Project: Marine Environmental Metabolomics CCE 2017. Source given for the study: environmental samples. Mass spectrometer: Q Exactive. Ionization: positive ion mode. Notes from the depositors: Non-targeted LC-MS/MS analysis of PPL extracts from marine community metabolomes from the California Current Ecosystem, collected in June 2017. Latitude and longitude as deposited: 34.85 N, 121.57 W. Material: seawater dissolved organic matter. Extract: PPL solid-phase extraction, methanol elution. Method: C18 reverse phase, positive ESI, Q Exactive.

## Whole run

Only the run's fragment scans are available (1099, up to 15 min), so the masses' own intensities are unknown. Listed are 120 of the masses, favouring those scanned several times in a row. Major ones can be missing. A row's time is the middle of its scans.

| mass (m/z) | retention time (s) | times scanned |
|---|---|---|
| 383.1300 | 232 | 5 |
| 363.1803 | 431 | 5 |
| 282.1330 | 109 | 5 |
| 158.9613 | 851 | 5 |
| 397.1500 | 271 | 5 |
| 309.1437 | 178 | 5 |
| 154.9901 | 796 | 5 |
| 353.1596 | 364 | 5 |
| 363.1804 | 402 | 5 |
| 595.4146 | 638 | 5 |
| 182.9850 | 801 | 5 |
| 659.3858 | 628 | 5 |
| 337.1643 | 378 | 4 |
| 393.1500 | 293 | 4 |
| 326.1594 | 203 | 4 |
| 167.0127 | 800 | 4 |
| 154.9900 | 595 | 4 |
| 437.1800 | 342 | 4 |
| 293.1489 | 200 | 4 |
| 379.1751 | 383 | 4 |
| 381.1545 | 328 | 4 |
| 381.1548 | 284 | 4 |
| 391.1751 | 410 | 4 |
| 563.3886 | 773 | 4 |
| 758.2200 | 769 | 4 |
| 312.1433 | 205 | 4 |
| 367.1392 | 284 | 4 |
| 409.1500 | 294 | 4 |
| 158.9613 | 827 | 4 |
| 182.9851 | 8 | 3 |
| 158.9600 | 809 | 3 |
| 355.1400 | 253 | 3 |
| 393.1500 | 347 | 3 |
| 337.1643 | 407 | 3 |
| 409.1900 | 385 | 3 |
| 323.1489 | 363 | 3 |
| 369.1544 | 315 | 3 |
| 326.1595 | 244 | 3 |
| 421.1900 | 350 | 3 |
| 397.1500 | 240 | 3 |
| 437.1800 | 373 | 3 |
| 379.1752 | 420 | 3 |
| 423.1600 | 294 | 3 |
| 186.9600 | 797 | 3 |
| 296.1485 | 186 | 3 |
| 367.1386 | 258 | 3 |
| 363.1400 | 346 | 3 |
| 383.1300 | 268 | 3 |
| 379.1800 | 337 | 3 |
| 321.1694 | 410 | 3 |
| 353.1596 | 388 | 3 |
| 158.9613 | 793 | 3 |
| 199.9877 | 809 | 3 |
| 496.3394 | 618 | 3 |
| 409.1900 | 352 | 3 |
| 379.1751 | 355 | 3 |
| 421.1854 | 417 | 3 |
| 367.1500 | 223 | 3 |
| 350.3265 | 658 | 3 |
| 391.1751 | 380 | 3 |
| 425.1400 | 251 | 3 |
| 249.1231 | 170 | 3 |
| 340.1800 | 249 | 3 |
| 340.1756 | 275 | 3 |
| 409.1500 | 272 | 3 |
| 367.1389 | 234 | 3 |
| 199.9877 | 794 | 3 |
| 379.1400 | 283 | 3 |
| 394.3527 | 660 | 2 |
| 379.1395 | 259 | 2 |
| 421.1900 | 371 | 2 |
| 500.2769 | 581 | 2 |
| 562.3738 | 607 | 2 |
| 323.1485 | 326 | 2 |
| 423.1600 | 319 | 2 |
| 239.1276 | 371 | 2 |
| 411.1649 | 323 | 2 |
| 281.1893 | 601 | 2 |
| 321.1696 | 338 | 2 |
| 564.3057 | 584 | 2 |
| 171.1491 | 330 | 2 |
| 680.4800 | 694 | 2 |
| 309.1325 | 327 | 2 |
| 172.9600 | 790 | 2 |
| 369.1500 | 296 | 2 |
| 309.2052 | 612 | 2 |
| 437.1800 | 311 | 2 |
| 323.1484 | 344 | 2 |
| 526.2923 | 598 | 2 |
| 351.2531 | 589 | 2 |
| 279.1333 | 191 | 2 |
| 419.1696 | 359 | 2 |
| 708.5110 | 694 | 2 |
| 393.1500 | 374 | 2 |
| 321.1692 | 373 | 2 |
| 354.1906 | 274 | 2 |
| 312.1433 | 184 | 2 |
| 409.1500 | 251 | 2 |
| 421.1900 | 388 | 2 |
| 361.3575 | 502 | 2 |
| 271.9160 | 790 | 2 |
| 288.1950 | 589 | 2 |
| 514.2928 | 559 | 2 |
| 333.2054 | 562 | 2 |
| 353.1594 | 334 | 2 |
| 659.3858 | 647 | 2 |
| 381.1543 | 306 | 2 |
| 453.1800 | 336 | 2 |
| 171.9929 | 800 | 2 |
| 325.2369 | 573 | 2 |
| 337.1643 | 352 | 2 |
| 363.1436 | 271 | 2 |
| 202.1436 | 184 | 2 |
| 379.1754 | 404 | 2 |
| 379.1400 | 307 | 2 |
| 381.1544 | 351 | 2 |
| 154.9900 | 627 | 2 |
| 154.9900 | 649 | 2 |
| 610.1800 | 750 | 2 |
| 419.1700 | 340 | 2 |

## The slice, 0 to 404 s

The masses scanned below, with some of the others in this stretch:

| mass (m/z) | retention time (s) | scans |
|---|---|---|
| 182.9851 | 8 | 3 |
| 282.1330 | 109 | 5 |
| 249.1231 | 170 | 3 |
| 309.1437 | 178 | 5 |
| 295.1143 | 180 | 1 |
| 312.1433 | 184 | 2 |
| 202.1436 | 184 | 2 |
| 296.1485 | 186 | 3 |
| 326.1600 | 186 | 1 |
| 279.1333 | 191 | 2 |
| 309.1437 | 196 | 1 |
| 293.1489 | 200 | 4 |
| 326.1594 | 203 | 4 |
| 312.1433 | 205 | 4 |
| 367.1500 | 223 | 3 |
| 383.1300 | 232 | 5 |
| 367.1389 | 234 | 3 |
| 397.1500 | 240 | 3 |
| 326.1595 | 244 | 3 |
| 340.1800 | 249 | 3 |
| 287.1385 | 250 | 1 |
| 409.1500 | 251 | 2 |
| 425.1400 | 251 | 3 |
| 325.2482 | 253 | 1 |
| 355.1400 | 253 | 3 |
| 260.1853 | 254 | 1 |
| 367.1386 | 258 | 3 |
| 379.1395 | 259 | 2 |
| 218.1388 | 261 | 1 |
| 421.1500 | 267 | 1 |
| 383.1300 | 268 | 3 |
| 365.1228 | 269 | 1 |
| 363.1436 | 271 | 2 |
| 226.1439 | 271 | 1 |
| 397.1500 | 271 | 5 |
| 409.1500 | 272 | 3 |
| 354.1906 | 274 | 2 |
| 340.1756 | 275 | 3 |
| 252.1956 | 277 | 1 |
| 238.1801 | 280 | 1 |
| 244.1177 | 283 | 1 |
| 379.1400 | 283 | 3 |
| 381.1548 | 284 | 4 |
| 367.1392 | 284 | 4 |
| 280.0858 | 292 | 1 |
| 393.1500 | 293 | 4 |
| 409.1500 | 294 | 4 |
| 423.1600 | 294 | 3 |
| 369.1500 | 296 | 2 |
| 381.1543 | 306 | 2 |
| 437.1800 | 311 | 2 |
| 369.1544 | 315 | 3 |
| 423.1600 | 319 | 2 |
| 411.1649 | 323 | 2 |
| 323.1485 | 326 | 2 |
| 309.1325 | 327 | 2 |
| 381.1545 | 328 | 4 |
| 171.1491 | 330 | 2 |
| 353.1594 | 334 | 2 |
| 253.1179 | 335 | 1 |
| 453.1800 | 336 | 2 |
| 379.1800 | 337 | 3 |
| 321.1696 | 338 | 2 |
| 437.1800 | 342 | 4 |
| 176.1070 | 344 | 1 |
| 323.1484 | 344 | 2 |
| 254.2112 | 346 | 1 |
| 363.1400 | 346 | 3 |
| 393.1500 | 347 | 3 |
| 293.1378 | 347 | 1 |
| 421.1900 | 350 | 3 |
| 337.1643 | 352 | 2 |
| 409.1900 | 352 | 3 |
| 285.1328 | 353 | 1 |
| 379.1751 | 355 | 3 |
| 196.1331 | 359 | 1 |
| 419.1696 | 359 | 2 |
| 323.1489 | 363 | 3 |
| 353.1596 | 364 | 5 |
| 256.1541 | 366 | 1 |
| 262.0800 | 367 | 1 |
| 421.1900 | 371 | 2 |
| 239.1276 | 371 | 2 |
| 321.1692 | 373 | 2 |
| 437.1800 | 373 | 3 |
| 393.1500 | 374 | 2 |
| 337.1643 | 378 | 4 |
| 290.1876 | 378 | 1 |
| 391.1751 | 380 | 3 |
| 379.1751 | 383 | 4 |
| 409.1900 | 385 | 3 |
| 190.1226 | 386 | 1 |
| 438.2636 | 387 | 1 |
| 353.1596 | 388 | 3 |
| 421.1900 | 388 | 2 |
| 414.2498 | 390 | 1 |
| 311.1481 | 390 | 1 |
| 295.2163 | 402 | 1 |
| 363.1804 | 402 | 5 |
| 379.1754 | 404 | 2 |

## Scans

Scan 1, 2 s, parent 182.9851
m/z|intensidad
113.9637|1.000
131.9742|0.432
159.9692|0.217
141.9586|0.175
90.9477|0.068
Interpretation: Reads as inorganic or metal-containing ion.

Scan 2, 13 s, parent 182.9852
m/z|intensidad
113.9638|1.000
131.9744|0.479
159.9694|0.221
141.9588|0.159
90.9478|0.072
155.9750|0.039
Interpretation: Reads as inorganic or metal-containing ion.

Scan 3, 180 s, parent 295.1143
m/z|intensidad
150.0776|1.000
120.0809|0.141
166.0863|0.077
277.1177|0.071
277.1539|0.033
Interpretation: Low-mass fragments fit 150.0776 C6H8N5+. Tentative formulas, best first: C11H15N6O4+ 0.27.

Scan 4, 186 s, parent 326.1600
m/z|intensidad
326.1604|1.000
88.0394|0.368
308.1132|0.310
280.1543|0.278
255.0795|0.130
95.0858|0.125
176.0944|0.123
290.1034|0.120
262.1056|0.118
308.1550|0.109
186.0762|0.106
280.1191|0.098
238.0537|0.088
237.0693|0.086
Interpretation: Likely formula C16H23NO6 ([M+H]+, ion C16H24NO6+).
Annotated peaks:
- 88.0394: C3H6NO2+
- 95.0858: C7H11+
- 186.0762: C8H12NO4+
- 280.1543: C15H22NO4+
- 326.1604: precursor

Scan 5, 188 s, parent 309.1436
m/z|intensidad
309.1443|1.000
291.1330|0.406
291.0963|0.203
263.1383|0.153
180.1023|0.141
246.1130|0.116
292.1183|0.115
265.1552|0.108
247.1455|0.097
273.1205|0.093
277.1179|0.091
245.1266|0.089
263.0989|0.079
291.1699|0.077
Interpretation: Composition C15H21N2O5+; not identified further.
Annotated peaks:
- 180.1023: C10H14NO2+
- 246.1130: C14H16NO3+
- 263.1383: C14H19N2O3+
- 265.1552: C14H21N2O3+
- 277.1179: C14H17N2O4+
- 292.1183: C15H18NO5+
- 309.1443: precursor

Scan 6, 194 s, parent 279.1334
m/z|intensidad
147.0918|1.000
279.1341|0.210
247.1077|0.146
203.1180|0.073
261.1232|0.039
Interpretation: [M+H]+ of C14H18N2O4; best candidate, uncertain: alpha-ribazole, Cc1cc2ncn(C3OC(CO)C(O)C3O)c2cc1C. Class: Nucleoside and nucleotide analogues.
Candidates for C14H18N2O4 [M+H]+, with the chance of each:
- alpha-ribazole, Cc1cc2ncn(C3OC(CO)C(O)C3O)c2cc1C (70%)
- not listed (30%)
Annotated peaks:
- 147.0918: C9H11N2+
- 203.1180: C12H15N2O+
- 247.1077: C13H15N2O3+
- 279.1341: precursor

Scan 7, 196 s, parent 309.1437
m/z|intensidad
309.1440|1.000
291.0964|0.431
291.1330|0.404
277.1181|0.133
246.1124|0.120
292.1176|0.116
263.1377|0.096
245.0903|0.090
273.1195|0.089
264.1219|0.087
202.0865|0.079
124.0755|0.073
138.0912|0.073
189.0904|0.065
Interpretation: Composition C15H21N2O5+; not identified further.
Annotated peaks:
- 124.0755: C7H10NO+
- 138.0912: C8H12NO+
- 189.0904: C12H13O2+
- 202.0865: C12H12NO2+
- 246.1124: C14H16NO3+
- 277.1181: C14H17N2O4+
- 292.1176: C15H18NO5+
- 309.1440: precursor

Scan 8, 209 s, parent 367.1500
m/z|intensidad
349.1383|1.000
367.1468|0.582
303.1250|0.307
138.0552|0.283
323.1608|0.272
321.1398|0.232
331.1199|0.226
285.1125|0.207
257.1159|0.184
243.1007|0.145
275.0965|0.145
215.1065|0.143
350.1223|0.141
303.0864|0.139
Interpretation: Losses from the precursor: CO2 to 323.1608. Low-mass fragments fit 138.0552 C7H8NO2+.

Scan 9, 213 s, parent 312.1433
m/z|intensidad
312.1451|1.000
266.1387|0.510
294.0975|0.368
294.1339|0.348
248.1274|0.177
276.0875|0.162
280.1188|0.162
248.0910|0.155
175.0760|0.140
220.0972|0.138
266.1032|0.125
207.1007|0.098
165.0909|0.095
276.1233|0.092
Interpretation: Likely formula C15H21NO6 ([M+H]+, ion C15H22NO6+).
Candidates for C15H21NO6 [M+H]+, with the chance of each:
- Domoic acid, CC(=CC=CC(C)C(=O)O)C1CNC(C(=O)O)C1CC(=O)O (10%)
- not listed (90%)
Annotated peaks:
- 165.0909: C10H13O2+
- 175.0760: C11H11O2+
- 207.1007: C12H15O3+
- 220.0972: C12H14NO3+
- 248.0910: C13H14NO4+
- 248.1274: C14H18NO3+
- 266.1032: C13H16NO5+
- 266.1387: C14H20NO4+
- 276.1233: C15H18NO4+
- 280.1188: C14H18NO5+
- 294.1339: C15H20NO5+
- 312.1451: precursor

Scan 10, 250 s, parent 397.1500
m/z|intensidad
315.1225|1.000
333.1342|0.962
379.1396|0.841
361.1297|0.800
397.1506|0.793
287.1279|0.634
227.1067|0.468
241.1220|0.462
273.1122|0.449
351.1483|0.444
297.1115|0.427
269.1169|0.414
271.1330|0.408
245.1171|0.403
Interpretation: Likely formula C19H24O9 ([M+H]+, ion C19H25O9+).
Annotated peaks:
- 227.1067: C15H15O2+
- 241.1220: C16H17O2+
- 245.1171: C15H17O3+
- 269.1169: C17H17O3+
- 271.1330: C17H19O3+
- 273.1122: C16H17O4+
- 287.1279: C17H19O4+
- 297.1115: C18H17O4+
- 315.1225: C18H19O5+
- 333.1342: C18H21O6+
- 379.1396: C19H23O8+
- 397.1506: precursor

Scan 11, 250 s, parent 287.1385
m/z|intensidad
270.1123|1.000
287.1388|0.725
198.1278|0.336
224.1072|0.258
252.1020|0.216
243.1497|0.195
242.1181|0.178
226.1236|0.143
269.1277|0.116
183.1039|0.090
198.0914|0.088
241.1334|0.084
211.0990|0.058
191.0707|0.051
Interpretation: Likely formula C16H18N2O3 ([M+H]+, ion C16H19N2O3+).
Annotated peaks:
- 191.0707: C11H11O3+
- 198.0914: C13H12NO+
- 198.1278: C14H16N+
- 224.1072: C15H14NO+
- 226.1236: C15H16NO+
- 241.1334: C15H17N2O+
- 242.1181: C15H16NO2+
- 243.1497: C15H19N2O+
- 252.1020: C16H14NO2+
- 269.1277: C16H17N2O2+
- 270.1123: C16H16NO3+
- 287.1388: precursor

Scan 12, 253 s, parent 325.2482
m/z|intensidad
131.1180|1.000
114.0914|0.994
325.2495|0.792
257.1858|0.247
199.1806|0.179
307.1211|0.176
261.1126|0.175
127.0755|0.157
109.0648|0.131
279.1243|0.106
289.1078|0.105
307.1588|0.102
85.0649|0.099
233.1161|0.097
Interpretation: Composition C18H33N2O3+; not identified further.
Annotated peaks:
- 85.0649: C5H9O+
- 109.0648: C7H9O+
- 114.0914: C6H12NO+
- 127.0755: C7H11O2+
- 131.1180: C6H15N2O+
- 199.1806: C11H23N2O+
- 257.1858: C13H25N2O3+
- 325.2495: precursor

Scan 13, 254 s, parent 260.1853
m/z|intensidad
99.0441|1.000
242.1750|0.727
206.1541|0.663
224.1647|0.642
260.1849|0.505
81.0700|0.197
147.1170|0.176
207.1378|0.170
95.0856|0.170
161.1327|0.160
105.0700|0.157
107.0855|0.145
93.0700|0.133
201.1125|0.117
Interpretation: Composition C13H26NO4+; not identified further.
Annotated peaks:
- 81.0700: C6H9+
- 93.0700: C7H9+
- 95.0856: C7H11+
- 99.0441: C5H7O2+
- 105.0700: C8H9+
- 107.0855: C8H11+
- 147.1170: C11H15+
- 161.1327: C12H17+
- 201.1125: C10H17O4+
- 206.1541: C13H20NO+
- 207.1378: C13H19O2+
- 224.1647: C13H22NO2+
- 242.1750: C13H24NO3+
- 260.1849: precursor

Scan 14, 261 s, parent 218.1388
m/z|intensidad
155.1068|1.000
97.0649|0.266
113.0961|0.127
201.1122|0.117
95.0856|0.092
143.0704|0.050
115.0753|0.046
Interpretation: Composition C10H20NO4+; not identified further.
Annotated peaks:
- 95.0856: C7H11+
- 97.0649: C6H9O+
- 113.0961: C7H13O+
- 115.0753: C6H11O2+
- 143.0704: C7H11O3+
- 155.1068: C9H15O2+
- 201.1122: C10H17O4+

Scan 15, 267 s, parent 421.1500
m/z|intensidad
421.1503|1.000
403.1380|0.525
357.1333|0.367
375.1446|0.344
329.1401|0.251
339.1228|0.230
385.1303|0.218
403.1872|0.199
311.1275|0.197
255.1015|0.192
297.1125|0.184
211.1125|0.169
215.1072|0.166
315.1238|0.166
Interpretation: Composition C21H25O9+; not identified further.
Annotated peaks:
- 211.1125: C15H15O+
- 215.1072: C14H15O2+
- 255.1015: C16H15O3+
- 297.1125: C18H17O4+
- 311.1275: C19H19O4+
- 315.1238: C18H19O5+
- 339.1228: C20H19O5+
- 357.1333: C20H21O6+
- 375.1446: C20H23O7+
- 403.1380: C21H23O8+
- 421.1503: precursor

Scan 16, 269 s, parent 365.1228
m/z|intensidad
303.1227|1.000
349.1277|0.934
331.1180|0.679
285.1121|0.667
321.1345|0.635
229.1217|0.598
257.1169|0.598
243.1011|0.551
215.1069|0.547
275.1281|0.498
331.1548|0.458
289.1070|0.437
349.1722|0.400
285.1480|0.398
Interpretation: Composition C18H21O8+; not identified further. This ion alone may not settle the call.
Annotated peaks:
- 215.1069: C14H15O2+
- 229.1217: C15H17O2+
- 243.1011: C15H15O3+
- 257.1169: C16H17O3+
- 275.1281: C16H19O4+
- 285.1121: C17H17O4+
- 289.1070: C16H17O5+
- 303.1227: C17H19O5+
- 321.1345: C17H21O6+

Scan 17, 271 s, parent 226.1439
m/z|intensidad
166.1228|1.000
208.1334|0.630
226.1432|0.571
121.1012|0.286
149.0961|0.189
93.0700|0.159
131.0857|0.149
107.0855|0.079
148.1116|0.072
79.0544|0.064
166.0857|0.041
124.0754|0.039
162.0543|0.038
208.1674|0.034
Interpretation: Composition C12H20NO3+; not identified further.
Annotated peaks:
- 79.0544: C6H7+
- 93.0700: C7H9+
- 107.0855: C8H11+
- 121.1012: C9H13+
- 131.0857: C10H11+
- 148.1116: C10H14N+
- 149.0961: C10H13O+
- 166.0857: C9H12NO2+
- 166.1228: C10H16NO+
- 208.1334: C12H18NO2+
- 226.1432: precursor

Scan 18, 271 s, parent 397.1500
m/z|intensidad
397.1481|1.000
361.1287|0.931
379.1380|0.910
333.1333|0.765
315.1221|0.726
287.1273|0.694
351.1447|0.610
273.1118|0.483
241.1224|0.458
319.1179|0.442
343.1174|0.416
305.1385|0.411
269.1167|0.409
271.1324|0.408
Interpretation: Likely formula C19H24O9 ([M+H]+, ion C19H25O9+).
Annotated peaks:
- 241.1224: C16H17O2+
- 269.1167: C17H17O3+
- 271.1324: C17H19O3+
- 273.1118: C16H17O4+
- 287.1273: C17H19O4+
- 305.1385: C17H21O5+
- 315.1221: C18H19O5+
- 319.1179: C17H19O6+
- 333.1333: C18H21O6+
- 343.1174: C19H19O6+
- 351.1447: C18H23O7+
- 361.1287: C19H21O7+
- 379.1380: C19H23O8+
- 397.1481: precursor

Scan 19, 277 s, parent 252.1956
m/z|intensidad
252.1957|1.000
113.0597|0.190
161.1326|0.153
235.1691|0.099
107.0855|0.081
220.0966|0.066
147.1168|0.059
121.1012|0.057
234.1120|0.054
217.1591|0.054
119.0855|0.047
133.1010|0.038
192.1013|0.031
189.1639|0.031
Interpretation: Composition C15H26NO2+; not identified further.
Annotated peaks:
- 107.0855: C8H11+
- 113.0597: C6H9O2+
- 119.0855: C9H11+
- 121.1012: C9H13+
- 133.1010: C10H13+
- 147.1168: C11H15+
- 161.1326: C12H17+
- 189.1639: C14H21+
- 217.1591: C15H21O+
- 235.1691: C15H23O2+
- 252.1957: precursor

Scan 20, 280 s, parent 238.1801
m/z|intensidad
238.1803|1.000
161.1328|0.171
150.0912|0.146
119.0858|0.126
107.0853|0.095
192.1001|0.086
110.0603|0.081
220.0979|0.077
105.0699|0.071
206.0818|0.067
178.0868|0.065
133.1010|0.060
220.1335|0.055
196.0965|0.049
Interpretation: Composition C14H24NO2+; not identified further.
Annotated peaks:
- 105.0699: C8H9+
- 107.0853: C8H11+
- 110.0603: C6H8NO+
- 119.0858: C9H11+
- 133.1010: C10H13+
- 150.0912: C9H12NO+
- 161.1328: C12H17+
- 238.1803: precursor

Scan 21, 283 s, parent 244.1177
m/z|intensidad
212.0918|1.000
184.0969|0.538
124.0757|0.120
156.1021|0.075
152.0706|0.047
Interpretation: Likely formula C11H17NO5 ([M+H]+, ion C11H18NO5+). Class: Carboxylic acids and derivatives.
Annotated peaks:
- 124.0757: C7H10NO+
- 152.0706: C8H10NO2+
- 156.1021: C8H14NO2+
- 184.0969: C9H14NO3+
- 212.0918: C10H14NO4+

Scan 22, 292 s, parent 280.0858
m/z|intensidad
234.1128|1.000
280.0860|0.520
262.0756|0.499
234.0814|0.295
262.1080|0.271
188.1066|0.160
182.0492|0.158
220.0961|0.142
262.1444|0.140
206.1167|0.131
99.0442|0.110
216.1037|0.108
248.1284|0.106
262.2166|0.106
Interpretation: Losses from the precursor: H2O to 262.0756, CH2O2 to 234.0814. Low-mass fragments fit 99.0442 C5H7O2+.

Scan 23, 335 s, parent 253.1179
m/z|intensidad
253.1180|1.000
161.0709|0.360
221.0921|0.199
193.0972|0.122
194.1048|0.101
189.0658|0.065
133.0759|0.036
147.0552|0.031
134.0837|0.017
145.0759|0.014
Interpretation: Composition C12H17N2O4+; not identified further.
Annotated peaks:
- 133.0759: C8H9N2+
- 147.0552: C8H7N2O+
- 161.0709: C9H9N2O+
- 189.0658: C10H9N2O2+
- 193.0972: C10H13N2O2+
- 194.1048: C10H14N2O2+•
- 221.0921: C11H13N2O3+
- 253.1180: precursor

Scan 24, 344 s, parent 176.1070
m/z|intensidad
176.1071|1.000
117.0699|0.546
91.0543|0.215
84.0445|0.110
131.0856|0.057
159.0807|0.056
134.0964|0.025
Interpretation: Likely formula C11H13NO ([M+H]+, ion C11H14NO+).
Candidates, with the chance of each:
- O=C1CCC(Cc2ccccc2)N1 as [M+H]+ (16%)
- 4-amino-5-phenylpentanoic acid, NC(CCC(=O)O)Cc1ccccc1 as [M+H-H2O]+ (3%)
- not listed (81%)
Annotated peaks:
- 84.0445: C4H6NO+
- 91.0543: C7H7+
- 117.0699: C9H9+
- 131.0856: C10H11+
- 134.0964: C9H12N+
- 159.0807: C11H11O+
- 176.1071: precursor

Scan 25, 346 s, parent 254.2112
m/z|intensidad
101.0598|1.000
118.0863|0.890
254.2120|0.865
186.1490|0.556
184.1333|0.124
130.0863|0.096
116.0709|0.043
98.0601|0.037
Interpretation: Composition C15H28NO2+; not identified further.
Annotated peaks:
- 101.0598: C5H9O2+
- 116.0709: C5H10NO2+
- 118.0863: C5H12NO2+
- 130.0863: C6H12NO2+
- 184.1333: C10H18NO2+
- 186.1490: C10H20NO2+
- 254.2120: precursor

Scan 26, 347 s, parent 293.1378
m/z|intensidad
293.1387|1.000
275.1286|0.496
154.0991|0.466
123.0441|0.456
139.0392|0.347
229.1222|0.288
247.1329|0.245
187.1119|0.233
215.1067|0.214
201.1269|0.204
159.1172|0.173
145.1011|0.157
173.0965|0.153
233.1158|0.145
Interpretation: Composition C16H21O5+; not identified further.
Annotated peaks:
- 123.0441: C7H7O2+
- 139.0392: C7H7O3+
- 145.1011: C11H13+
- 159.1172: C12H15+
- 173.0965: C12H13O+
- 187.1119: C13H15O+
- 201.1269: C14H17O+
- 215.1067: C14H15O2+
- 229.1222: C15H17O2+
- 247.1329: C15H19O3+
- 275.1286: C16H19O4+
- 293.1387: precursor

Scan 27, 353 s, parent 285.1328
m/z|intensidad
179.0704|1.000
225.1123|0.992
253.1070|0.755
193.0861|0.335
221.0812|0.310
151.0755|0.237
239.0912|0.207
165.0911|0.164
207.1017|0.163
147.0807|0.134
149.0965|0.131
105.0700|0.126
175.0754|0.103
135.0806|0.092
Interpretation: Likely formula C14H20O6 ([M+H]+, ion C14H21O6+).
Annotated peaks:
- 105.0700: C8H9+
- 135.0806: C9H11O+
- 147.0807: C10H11O+
- 149.0965: C10H13O+
- 151.0755: C9H11O2+
- 165.0911: C10H13O2+
- 175.0754: C11H11O2+
- 179.0704: C10H11O3+
- 193.0861: C11H13O3+
- 207.1017: C12H15O3+
- 221.0812: C12H13O4+
- 225.1123: C12H17O4+
- 239.0912: C12H15O5+
- 253.1070: C13H17O5+

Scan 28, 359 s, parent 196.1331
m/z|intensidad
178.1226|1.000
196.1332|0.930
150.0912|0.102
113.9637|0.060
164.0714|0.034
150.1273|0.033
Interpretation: Composition C11H18NO2+; not identified further.
Annotated peaks:
- 150.0912: C9H12NO+
- 178.1226: C11H16NO+
- 196.1332: precursor

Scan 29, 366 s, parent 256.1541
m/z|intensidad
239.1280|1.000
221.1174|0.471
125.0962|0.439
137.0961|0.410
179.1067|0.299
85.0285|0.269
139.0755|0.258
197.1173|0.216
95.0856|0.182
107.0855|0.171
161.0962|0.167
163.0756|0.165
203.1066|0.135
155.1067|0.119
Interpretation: Composition C13H22NO4+; not identified further.
Annotated peaks:
- 85.0285: C4H5O2+
- 95.0856: C7H11+
- 107.0855: C8H11+
- 125.0962: C8H13O+
- 137.0961: C9H13O+
- 139.0755: C8H11O2+
- 155.1067: C9H15O2+
- 161.0962: C11H13O+
- 163.0756: C10H11O2+
- 179.1067: C11H15O2+
- 197.1173: C11H17O3+
- 203.1066: C13H15O2+
- 221.1174: C13H17O3+
- 239.1280: C13H19O4+

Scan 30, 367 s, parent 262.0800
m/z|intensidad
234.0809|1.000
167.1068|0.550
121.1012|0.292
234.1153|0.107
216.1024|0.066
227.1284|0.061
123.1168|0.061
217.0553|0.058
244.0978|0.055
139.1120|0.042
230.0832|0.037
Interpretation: Reads as metal adduct ion.

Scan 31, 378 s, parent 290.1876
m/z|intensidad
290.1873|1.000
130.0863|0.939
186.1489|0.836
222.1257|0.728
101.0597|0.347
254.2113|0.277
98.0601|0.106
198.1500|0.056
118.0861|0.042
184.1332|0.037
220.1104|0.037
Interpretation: Losses from the precursor: C5H8 to 222.1257. Low-mass fragments fit 130.0863 C6H12NO2+, 101.0597 C5H9O2+, 98.0601 C5H8NO+. Tentative formulas, best first: C14H29NO3P+ 0.63. If right, neutral C14H28NO3P, [M+H]+.

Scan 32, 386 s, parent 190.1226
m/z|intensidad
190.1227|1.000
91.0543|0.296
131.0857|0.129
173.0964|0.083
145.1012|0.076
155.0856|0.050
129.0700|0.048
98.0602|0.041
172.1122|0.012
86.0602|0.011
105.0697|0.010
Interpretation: Likely formula C12H15NO ([M+H]+, ion C12H16NO+).
Annotated peaks:
- 91.0543: C7H7+
- 98.0602: C5H8NO+
- 129.0700: C10H9+
- 131.0857: C10H11+
- 145.1012: C11H13+
- 155.0856: C12H11+
- 172.1122: C12H14N+
- 173.0964: C12H13O+
- 190.1227: precursor

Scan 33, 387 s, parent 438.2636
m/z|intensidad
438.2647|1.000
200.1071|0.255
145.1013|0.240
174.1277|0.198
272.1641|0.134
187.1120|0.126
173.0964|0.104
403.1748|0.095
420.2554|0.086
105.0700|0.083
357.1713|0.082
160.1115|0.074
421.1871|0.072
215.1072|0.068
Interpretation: Best ion formula, uncertain: C27H36NO4+.
Annotated peaks:
- 105.0700: C8H9+
- 145.1013: C11H13+
- 160.1115: C11H14N+
- 173.0964: C12H13O+
- 174.1277: C12H16N+
- 187.1120: C13H15O+
- 200.1071: C13H14NO+
- 215.1072: C14H15O2+
- 272.1641: C17H22NO2+
- 438.2647: precursor

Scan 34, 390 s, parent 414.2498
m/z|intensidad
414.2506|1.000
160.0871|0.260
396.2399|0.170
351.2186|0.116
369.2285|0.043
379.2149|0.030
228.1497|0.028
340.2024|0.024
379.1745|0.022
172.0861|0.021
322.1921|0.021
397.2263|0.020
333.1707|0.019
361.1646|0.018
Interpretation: Best ion formula, uncertain: C22H32N5O3+.
Annotated peaks:
- 160.0871: C9H10N3+
- 172.0861: C10H10N3+
- 228.1497: C14H18N3+
- 322.1921: C20H24N3O+
- 333.1707: C20H21N4O+
- 340.2024: C20H26N3O2+
- 351.2186: C21H27N4O+
- 369.2285: C21H29N4O2+
- 396.2399: C22H30N5O2+
- 414.2506: precursor

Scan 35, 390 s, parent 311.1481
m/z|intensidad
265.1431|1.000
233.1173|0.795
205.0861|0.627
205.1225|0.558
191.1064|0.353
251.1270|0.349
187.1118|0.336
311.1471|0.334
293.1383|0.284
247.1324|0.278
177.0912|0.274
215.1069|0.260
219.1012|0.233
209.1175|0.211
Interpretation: Likely formula C16H22O6 ([M+H]+, ion C16H23O6+).
Annotated peaks:
- 177.0912: C11H13O2+
- 187.1118: C13H15O+
- 191.1064: C12H15O2+
- 205.0861: C12H13O3+
- 205.1225: C13H17O2+
- 209.1175: C12H17O3+
- 215.1069: C14H15O2+
- 219.1012: C13H15O3+
- 233.1173: C14H17O3+
- 247.1324: C15H19O3+
- 251.1270: C14H19O4+
- 265.1431: C15H21O4+
- 293.1383: C16H21O5+
- 311.1471: precursor

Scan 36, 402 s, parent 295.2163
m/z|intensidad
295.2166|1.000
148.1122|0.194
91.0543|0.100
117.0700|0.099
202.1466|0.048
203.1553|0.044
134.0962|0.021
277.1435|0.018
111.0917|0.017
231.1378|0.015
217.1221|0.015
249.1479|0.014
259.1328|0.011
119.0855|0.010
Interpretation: Composition C20H27N2+; not identified further.
Annotated peaks:
- 91.0543: C7H7+
- 111.0917: C6H11N2+
- 117.0700: C9H9+
- 119.0855: C9H11+
- 134.0962: C9H12N+
- 148.1122: C10H14N+
- 202.1466: C13H18N2+•
- 203.1553: C13H19N2+
- 295.2166: precursor

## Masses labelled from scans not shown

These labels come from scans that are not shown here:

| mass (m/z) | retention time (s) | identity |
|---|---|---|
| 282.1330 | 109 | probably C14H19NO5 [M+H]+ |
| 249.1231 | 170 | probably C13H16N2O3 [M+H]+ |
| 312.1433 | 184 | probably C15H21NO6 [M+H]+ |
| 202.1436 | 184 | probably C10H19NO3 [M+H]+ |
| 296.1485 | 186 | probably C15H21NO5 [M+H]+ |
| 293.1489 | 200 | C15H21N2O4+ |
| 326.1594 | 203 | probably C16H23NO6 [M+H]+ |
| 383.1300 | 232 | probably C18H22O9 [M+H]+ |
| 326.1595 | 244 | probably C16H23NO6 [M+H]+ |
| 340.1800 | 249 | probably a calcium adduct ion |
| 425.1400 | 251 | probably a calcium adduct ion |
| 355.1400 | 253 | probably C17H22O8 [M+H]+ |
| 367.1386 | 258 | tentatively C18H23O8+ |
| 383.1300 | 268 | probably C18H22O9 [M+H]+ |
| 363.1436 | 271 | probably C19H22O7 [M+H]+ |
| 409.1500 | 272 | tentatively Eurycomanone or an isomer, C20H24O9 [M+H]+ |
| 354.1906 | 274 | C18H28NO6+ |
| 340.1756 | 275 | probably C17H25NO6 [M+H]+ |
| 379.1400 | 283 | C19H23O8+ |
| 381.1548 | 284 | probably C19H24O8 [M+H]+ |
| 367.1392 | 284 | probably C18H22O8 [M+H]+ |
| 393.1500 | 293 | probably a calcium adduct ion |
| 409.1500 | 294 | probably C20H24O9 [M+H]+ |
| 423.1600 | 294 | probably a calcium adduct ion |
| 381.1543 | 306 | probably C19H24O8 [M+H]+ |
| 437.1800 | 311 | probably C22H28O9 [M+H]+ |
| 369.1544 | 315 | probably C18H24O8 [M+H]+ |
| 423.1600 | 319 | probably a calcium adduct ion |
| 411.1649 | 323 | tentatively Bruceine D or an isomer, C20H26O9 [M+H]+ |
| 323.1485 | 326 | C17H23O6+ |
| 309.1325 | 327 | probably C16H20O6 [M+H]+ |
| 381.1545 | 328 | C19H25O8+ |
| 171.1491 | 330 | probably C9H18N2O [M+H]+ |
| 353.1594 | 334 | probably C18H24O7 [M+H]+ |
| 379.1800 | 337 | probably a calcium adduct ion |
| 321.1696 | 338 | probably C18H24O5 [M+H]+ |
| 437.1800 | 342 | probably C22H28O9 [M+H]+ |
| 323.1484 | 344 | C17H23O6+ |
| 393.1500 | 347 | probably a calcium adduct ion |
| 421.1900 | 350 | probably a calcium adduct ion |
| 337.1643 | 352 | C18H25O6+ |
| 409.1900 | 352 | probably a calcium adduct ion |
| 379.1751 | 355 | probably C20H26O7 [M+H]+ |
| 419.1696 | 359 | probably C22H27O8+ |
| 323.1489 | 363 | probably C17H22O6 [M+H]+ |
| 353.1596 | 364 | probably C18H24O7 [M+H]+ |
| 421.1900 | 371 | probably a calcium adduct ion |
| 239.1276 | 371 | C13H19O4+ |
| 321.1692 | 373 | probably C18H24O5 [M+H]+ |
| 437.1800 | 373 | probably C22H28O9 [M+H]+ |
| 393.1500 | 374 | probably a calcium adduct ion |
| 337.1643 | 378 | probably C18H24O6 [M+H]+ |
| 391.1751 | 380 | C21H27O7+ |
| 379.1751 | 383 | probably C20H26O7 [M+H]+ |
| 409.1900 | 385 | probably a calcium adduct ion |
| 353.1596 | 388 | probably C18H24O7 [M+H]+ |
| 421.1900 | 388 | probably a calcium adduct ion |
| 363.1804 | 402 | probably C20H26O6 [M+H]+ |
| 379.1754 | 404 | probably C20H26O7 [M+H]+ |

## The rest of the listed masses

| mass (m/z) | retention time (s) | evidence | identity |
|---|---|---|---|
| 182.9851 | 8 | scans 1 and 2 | probably an inorganic or metal-containing ion |
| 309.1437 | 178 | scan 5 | C15H21N2O5+ |
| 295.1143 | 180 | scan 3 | unassigned |
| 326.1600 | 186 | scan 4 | probably C16H23NO6 [M+H]+ |
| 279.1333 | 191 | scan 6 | tentatively alpha-ribazole, C14H18N2O4 [M+H]+ |
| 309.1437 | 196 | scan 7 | C15H21N2O5+ |
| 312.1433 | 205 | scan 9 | probably C15H21NO6 [M+H]+ |
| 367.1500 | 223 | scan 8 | unassigned |
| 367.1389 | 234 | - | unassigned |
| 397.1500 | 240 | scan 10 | probably C19H24O9 [M+H]+ |
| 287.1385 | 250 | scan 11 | probably C16H18N2O3 [M+H]+ |
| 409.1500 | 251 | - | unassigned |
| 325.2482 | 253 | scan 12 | C18H33N2O3+ |
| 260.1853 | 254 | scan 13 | C13H26NO4+ |
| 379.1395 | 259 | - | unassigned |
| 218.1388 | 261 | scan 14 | C10H20NO4+ |
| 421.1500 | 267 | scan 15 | C21H25O9+ |
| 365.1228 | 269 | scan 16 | probably C18H21O8+ |
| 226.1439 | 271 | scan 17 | C12H20NO3+ |
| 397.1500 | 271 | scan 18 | probably C19H24O9 [M+H]+ |
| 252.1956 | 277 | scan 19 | C15H26NO2+ |
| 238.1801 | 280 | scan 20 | C14H24NO2+ |
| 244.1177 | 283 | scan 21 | probably C11H17NO5 [M+H]+ |
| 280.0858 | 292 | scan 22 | unassigned |
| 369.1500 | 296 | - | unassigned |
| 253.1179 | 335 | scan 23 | C12H17N2O4+ |
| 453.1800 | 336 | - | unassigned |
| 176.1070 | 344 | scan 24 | probably C11H13NO [M+H]+ |
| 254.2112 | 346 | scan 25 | C15H28NO2+ |
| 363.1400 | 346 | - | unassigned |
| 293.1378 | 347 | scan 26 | C16H21O5+ |
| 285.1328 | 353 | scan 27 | probably C14H20O6 [M+H]+ |
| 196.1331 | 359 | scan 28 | C11H18NO2+ |
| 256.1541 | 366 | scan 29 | C13H22NO4+ |
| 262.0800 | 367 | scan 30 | probably a metal adduct ion |
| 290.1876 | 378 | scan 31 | unassigned |
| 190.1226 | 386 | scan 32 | probably C12H15NO [M+H]+ |
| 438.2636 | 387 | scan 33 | tentatively C27H36NO4+ |
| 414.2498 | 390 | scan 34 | tentatively C22H32N5O3+ |
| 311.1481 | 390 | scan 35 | probably C16H22O6 [M+H]+ |
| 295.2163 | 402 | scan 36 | C20H27N2+ |